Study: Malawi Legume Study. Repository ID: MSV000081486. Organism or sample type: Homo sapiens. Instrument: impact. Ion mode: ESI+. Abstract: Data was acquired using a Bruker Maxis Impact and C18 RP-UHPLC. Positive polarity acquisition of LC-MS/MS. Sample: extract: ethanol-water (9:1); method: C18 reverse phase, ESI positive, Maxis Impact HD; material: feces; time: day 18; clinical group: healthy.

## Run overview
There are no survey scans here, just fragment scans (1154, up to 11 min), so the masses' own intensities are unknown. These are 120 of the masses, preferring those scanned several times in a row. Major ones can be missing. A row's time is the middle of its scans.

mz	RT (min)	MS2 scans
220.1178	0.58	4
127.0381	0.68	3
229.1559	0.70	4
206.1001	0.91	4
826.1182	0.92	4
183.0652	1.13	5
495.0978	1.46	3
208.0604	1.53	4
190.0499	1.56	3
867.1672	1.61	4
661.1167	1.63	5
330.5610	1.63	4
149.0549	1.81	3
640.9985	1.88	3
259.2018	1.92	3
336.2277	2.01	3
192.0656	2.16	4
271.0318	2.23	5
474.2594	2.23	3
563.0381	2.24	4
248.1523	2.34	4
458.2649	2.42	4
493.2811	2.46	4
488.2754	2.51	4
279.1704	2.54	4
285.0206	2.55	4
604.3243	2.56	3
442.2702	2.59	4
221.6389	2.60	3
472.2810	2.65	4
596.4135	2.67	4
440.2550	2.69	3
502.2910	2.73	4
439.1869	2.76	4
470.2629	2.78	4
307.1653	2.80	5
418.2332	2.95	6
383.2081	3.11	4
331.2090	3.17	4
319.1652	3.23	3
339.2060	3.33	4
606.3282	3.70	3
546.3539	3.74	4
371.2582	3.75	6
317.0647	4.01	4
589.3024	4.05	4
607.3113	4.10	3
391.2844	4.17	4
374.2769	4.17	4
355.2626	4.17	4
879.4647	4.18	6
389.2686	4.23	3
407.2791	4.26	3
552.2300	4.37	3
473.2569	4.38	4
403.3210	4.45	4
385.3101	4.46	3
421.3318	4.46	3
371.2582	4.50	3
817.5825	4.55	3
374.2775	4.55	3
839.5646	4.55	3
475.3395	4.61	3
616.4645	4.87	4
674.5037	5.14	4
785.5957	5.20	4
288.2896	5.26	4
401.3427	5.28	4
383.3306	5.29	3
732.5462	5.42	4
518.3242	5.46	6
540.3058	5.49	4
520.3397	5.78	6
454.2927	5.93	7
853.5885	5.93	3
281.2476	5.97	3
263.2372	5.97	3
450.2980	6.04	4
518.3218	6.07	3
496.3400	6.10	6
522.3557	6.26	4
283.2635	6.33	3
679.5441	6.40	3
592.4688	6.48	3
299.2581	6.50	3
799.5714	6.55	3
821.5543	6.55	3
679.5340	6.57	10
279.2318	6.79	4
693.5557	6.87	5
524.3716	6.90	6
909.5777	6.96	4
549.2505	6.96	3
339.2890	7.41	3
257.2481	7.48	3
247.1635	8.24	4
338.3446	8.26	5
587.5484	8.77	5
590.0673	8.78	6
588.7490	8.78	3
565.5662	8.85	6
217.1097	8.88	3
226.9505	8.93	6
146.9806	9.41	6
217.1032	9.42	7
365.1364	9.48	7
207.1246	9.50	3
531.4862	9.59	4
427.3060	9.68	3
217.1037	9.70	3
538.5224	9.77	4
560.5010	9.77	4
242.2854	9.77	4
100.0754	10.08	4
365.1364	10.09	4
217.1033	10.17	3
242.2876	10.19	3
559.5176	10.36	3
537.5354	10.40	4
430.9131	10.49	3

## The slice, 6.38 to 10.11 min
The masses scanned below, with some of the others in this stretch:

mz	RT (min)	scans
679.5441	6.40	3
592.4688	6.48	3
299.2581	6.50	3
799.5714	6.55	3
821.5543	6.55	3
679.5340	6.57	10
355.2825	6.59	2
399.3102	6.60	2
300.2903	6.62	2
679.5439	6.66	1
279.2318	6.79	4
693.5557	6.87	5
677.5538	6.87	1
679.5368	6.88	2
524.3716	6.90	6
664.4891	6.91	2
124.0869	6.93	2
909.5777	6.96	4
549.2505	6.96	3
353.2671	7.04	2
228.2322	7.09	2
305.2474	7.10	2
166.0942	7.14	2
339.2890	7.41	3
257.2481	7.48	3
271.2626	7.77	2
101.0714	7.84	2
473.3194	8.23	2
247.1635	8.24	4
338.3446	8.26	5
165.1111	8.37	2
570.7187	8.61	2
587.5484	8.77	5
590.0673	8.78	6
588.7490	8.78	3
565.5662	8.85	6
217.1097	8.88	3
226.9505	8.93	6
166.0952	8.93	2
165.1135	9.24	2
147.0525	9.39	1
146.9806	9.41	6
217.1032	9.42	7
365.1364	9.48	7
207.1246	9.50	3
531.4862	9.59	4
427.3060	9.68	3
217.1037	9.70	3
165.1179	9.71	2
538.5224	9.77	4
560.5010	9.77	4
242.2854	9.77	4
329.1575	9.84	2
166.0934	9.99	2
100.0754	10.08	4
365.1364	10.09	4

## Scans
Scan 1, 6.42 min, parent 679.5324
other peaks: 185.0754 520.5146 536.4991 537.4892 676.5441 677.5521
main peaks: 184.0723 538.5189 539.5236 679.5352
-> Best ion formula, uncertain: C36H76N2O7P+.
Assigned peaks: 184.0723 = C5H15NO4P+; 538.5189 = C34H68NO3+ loss of C2H8NO4P; 679.5352 = C36H76N2O7P+ precursor

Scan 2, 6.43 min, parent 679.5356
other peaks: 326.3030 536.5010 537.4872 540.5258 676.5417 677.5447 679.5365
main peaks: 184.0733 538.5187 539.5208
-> Best ion formula, uncertain: C36H76N2O7P+.
Assigned peaks: 184.0733 = C5H15NO4P+; 326.3030 = C20H40NO2+; 536.5010 = C34H66NO3+; 538.5187 = C34H68NO3+ loss of C2H8NO4P; 679.5365 = C36H76N2O7P+ precursor

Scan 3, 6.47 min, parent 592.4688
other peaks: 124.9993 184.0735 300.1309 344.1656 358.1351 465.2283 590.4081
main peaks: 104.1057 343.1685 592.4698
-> Best ion formula, uncertain: C32H67NO6P+.

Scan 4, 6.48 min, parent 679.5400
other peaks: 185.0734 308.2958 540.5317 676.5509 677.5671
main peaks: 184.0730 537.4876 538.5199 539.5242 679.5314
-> Ion formula C36H76N2O7P+; adduct and structure open.
Assigned peaks: 184.0730 = C5H15NO4P+; 308.2958 = C20H38NO+; 538.5199 = C34H68NO3+ loss of C2H8NO4P; 540.5317 = C34H70NO3+ loss of C2H6NO4P; 679.5314 = C36H76N2O7P+ precursor

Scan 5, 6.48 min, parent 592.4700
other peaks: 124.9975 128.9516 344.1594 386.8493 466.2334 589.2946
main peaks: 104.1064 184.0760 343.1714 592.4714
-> Tentatively the lipid LPC O-24:1 (C32H66NO6P, [M+H]+).

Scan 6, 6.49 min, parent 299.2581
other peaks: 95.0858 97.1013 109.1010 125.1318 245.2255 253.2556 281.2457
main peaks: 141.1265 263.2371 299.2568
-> Ion formula C18H35O3+; adduct and structure open.
Assigned peaks: 95.0858 = C7H11+; 97.1013 = C7H13+; 109.1010 = C8H13+ loss of C10H22O3; 125.1318 = C9H17+ loss of C9H18O3; 141.1265 = C9H17O+ loss of C9H18O2; 245.2255 = C18H29+ loss of 3 H2O; 263.2371 = C18H31O+ loss of 2 H2O; 281.2457 = C18H33O2+ loss of H2O; 299.2568 = C18H35O3+ precursor

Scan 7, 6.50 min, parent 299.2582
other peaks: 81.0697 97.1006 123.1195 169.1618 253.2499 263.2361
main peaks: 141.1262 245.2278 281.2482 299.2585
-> Likely formula C18H34O3 ([M+H]+, ion C18H35O3+).
Structure candidates for C18H34O3 [M+H]+, most likely first: 0.26 10-Oxooctadecanoic acid, CCCCCCCCC(=O)CCCCCCCCC(=O)O; 0.05 FA 18:1+1O, CCCCCCCCC1OC1CCCCCCCC(=O)O; 0.69 none of these
Assigned peaks: 81.0697 = C6H9+; 97.1006 = C7H13+; 141.1262 = C9H17O+ loss of C9H18O2; 245.2278 = C18H29+ loss of 3 H2O; 263.2361 = C18H31O+ loss of 2 H2O; 281.2482 = C18H33O2+ loss of H2O; 299.2585 = C18H35O3+ precursor

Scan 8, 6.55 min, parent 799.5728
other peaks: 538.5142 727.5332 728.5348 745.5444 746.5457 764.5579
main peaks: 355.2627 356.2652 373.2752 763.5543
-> Likely formula C48H78O9 ([M+H]+, ion C48H79O9+).
Structure candidates for C48H78O9 [M+H]+, most likely first: 0.22 CC(CCC(=O)OC1CCC2(C)C(C1)CC(O)C1C2CC(O)C2(C)C(C(C)CCC(=O)O)CCC12)C1CCC2C3C(O)CC4CC(O)CCC4(C)C3CC(O)C12C; 0.22 CC(CCC(=O)OC(=O)CCC(C)C1CCC2C3C(O)CC4CC(O)CCC4(C)C3CC(O)C12C)C1CCC2C3C(O)CC4CC(O)CCC4(C)C3CC(O)C12C; 0.56 none of these
Assigned peaks: 355.2627 = C24H35O2+; 373.2752 = C24H37O3+; 727.5332 = C48H71O5+; 745.5444 = C48H73O6+ loss of 3 H2O; 763.5543 = C48H75O7+ loss of 2 H2O

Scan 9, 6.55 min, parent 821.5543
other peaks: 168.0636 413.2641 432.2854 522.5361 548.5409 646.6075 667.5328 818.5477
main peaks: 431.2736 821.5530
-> Elutes with scan 8, and together they fit one molecule, C48H78O9, as [M+H]+ there and [M+Na]+ here. So this ion is probably C48H78NaO9+.
Structure candidates for C48H78O9 [M+Na]+, most likely first: 0.14 CC(CCC(=O)OC1CCC2(C)C(C1)CC(O)C1C2CC(O)C2(C)C(C(C)CCC(=O)O)CCC12)C1CCC2C3C(O)CC4CC(O)CCC4(C)C3CC(O)C12C; 0.86 none of these
Assigned peaks: 413.2641 = C24H38NaO4+; 821.5530 = C48H78NaO9+ precursor

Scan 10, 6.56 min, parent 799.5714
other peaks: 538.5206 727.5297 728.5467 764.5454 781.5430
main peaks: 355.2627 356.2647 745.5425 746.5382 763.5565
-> Likely formula C48H78O9 ([M+H]+, ion C48H79O9+). Class: Steroids and steroid derivatives.
Structure candidates for C48H78O9 [M+H]+, most likely first: 0.31 CC(CCC(=O)OC1CCC2(C)C(C1)CC(O)C1C2CC(O)C2(C)C(C(C)CCC(=O)O)CCC12)C1CCC2C3C(O)CC4CC(O)CCC4(C)C3CC(O)C12C; 0.13 CC(CCC(=O)OC(=O)CCC(C)C1CCC2C3C(O)CC4CC(O)CCC4(C)C3CC(O)C12C)C1CCC2C3C(O)CC4CC(O)CCC4(C)C3CC(O)C12C; 0.56 none of these
Assigned peaks: 355.2627 = C24H35O2+; 727.5297 = C48H71O5+; 745.5425 = C48H73O6+ loss of 3 H2O; 763.5565 = C48H75O7+ loss of 2 H2O

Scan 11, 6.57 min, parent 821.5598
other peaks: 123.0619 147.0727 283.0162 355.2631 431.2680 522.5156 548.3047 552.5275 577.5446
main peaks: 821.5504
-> Elutes with scan 8, and the two masses fit one molecule, C48H78O9, as [M+H]+ there and [M+Na]+ here. That would make the ion C48H78NaO9+.

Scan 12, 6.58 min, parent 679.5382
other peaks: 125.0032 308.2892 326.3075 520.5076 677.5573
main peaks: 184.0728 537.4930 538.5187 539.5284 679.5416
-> Ion formula C36H76N2O7P+; adduct and structure open.
Assigned peaks: 184.0728 = C5H15NO4P+; 326.3075 = C20H40NO2+; 520.5076 = C34H66NO2+; 538.5187 = C34H68NO3+ loss of C2H8NO4P; 679.5416 = C36H76N2O7P+ precursor

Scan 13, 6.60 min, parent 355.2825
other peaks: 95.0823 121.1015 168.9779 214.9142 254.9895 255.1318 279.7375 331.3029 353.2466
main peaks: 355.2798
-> Low-mass fragments fit 121.1015 C9H13+.

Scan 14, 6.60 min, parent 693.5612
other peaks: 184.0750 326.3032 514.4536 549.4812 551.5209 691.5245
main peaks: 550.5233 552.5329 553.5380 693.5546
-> Likely formula C37H77N2O7P ([M+H]+, ion C37H78N2O7P+). This scan alone may not settle the call.
Assigned peaks: 184.0750 = C12H10NO+; 326.3032 = C20H40NO2+; 552.5329 = C35H70NO3+ loss of C2H8NO4P; 693.5546 = C37H78N2O7P+ precursor

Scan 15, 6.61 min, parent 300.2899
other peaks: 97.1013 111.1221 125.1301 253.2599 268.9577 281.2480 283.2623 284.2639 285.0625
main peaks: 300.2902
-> Ion formula C18H38NO2+; adduct and structure open.

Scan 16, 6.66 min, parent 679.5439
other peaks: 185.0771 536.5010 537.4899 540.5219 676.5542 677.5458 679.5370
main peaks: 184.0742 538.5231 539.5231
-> Best ion formula, uncertain: C36H76N2O7P+. This scan alone may not settle the call.
Assigned peaks: 184.0742 = C5H15NO4P+; 536.5010 = C34H66NO3+; 679.5370 = C36H76N2O7P+ precursor

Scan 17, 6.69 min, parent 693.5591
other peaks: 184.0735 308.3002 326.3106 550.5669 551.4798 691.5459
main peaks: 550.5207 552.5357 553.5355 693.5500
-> Ion formula C37H78N2O7P+; adduct and structure open. This scan alone may not settle the call.
Assigned peaks: 184.0735 = C5H15NO4P+; 550.5207 = C35H68NO3+; 551.4798 = C31H68O5P+ loss of C6H10N2O2; 552.5357 = C35H70NO3+ loss of C2H8NO4P; 693.5500 = C37H78N2O7P+ precursor

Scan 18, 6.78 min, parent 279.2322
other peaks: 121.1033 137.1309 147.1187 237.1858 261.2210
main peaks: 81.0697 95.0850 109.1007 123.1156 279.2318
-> Probably FA 18:3, C18H30O2, as [M+H]+.
Assigned peaks: 81.0697 = C6H9+ loss of C12H22O2; 95.0850 = C7H11+ loss of C11H20O2; 109.1007 = C8H13+ loss of C10H18O2; 237.1858 = C15H25O2+ loss of C3H6; 261.2210 = C18H29O+ loss of H2O; 279.2318 = C18H31O2+ precursor

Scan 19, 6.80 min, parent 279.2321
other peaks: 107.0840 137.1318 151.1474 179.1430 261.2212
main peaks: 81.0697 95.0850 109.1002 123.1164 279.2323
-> Probably FA 18:3, C18H30O2, as [M+H]+.
Assigned peaks: 81.0697 = C6H9+ loss of C12H22O2; 95.0850 = C7H11+ loss of C11H20O2; 109.1002 = C8H13+ loss of C10H18O2; 123.1164 = C9H15+ loss of C9H16O2; 137.1318 = C10H17+ loss of C8H14O2; 151.1474 = C11H19+ loss of C7H12O2; 179.1430 = C12H19O+ loss of C6H12O; 261.2212 = C18H29O+ loss of H2O; 279.2323 = C18H31O2+ precursor

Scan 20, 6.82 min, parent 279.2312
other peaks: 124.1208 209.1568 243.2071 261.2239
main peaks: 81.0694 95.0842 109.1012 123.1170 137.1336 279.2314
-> Ion formula C18H31O2+; adduct and structure open. This scan alone may not settle the call.
Assigned peaks: 81.0694 = C6H9+ loss of C12H22O2; 109.1012 = C8H13+ loss of C10H18O2; 123.1170 = C9H15+ loss of C9H16O2; 137.1336 = C10H17+ loss of C8H14O2; 279.2314 = C18H31O2+ precursor

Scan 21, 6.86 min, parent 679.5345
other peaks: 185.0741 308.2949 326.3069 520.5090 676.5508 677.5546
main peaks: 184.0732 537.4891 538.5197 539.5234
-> Best ion formula, uncertain: C36H76N2O7P+.
Assigned peaks: 184.0732 = C5H15NO4P+; 308.2949 = C20H38NO+; 326.3069 = C20H40NO2+; 520.5090 = C34H66NO2+; 538.5197 = C34H68NO3+ loss of C2H8NO4P

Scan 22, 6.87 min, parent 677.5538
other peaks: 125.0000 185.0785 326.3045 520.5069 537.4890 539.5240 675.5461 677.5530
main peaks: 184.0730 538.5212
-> Probably SM 32:0;O2, C37H77N2O6P, as [M+H]+.
Assigned peaks: 125.0000 = C2H6O4P+; 184.0730 = C5H15NO4P+; 326.3045 = C20H40NO2+; 520.5069 = C34H66NO2+; 538.5212 = C34H68NO3+ loss of C3H10NO3P; 677.5530 = C37H78N2O6P+ precursor

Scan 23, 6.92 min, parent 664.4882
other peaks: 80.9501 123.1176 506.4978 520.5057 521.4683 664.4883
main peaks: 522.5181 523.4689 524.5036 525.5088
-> [M+H]+ of PE 30:0, C35H70NO8P (rule-based lipid annotation). Only the total of carbons and double bonds is known.
Assigned peaks: 123.1176 = C9H15+; 520.5057 = C34H66NO2+ loss of CH5O6P; 521.4683 = C30H66O4P+ loss of C5H5NO4; 523.4689 = C33H63O4+ loss of C2H8NO4P; 524.5036 = C33H66NO3+ loss of C2H5O5P; 664.4883 = C35H71NO8P+ precursor

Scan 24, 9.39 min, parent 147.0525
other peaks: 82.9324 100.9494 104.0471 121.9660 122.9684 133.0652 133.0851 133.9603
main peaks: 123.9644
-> Reads as inorganic or metal-containing ion.

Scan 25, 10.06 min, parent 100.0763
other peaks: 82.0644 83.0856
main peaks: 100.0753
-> Likely formula C5H9NO ([M+H]+, ion C5H10NO+).

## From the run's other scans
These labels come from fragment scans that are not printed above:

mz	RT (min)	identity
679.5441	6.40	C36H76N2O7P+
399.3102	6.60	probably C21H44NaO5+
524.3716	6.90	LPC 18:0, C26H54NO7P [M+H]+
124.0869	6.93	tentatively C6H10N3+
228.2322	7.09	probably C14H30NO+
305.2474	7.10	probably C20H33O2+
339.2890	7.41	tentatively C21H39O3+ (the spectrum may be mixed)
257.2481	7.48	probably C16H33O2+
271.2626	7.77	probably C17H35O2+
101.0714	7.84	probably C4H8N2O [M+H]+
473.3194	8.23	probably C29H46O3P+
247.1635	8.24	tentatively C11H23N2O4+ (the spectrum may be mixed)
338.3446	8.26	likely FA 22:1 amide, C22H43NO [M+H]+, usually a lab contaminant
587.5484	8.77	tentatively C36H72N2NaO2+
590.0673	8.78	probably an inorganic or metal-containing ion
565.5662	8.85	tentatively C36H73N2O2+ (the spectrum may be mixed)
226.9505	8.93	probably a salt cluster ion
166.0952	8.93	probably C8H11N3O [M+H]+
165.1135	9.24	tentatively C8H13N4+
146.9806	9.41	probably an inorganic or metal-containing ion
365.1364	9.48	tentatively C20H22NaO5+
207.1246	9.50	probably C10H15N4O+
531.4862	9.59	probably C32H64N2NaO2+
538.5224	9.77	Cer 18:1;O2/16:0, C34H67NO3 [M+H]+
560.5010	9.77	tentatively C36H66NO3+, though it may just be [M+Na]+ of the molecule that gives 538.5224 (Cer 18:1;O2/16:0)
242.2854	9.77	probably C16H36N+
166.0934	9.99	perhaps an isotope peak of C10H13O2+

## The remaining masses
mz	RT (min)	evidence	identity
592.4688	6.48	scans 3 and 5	tentatively LPC O-24:1, C32H66NO6P [M+H]+
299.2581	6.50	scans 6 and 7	probably C18H34O3 [M+H]+
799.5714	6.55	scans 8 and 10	probably C48H78O9 [M+H]+
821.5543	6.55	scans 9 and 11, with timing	probably [M+Na]+ of the molecule that gives 799.5714 (C48H78O9)
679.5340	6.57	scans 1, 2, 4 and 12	tentatively C36H76N2O7P+
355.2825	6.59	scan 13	unknown
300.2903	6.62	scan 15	probably C18H38NO2+
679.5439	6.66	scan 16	tentatively C36H76N2O7P+
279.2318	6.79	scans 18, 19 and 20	likely FA 18:3, C18H30O2 [M+H]+
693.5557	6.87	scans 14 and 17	probably C37H77N2O7P [M+H]+
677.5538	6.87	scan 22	likely SM 32:0;O2, C37H77N2O6P [M+H]+
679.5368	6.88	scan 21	tentatively C36H76N2O7P+
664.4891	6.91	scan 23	PE 30:0, C35H70NO8P [M+H]+
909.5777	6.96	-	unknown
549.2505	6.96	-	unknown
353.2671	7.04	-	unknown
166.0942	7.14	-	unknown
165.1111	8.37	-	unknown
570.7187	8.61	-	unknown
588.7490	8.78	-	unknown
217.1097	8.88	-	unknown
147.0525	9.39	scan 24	probably an inorganic or metal-containing ion
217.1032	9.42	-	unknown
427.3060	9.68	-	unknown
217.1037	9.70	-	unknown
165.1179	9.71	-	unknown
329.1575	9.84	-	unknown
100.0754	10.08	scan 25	probably C5H9NO [M+H]+
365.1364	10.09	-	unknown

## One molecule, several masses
- At 6.55 min, 2 masses probably come from one molecule, C48H78O9: 799.5714 [M+H]+ and 821.5543 [M+Na]+.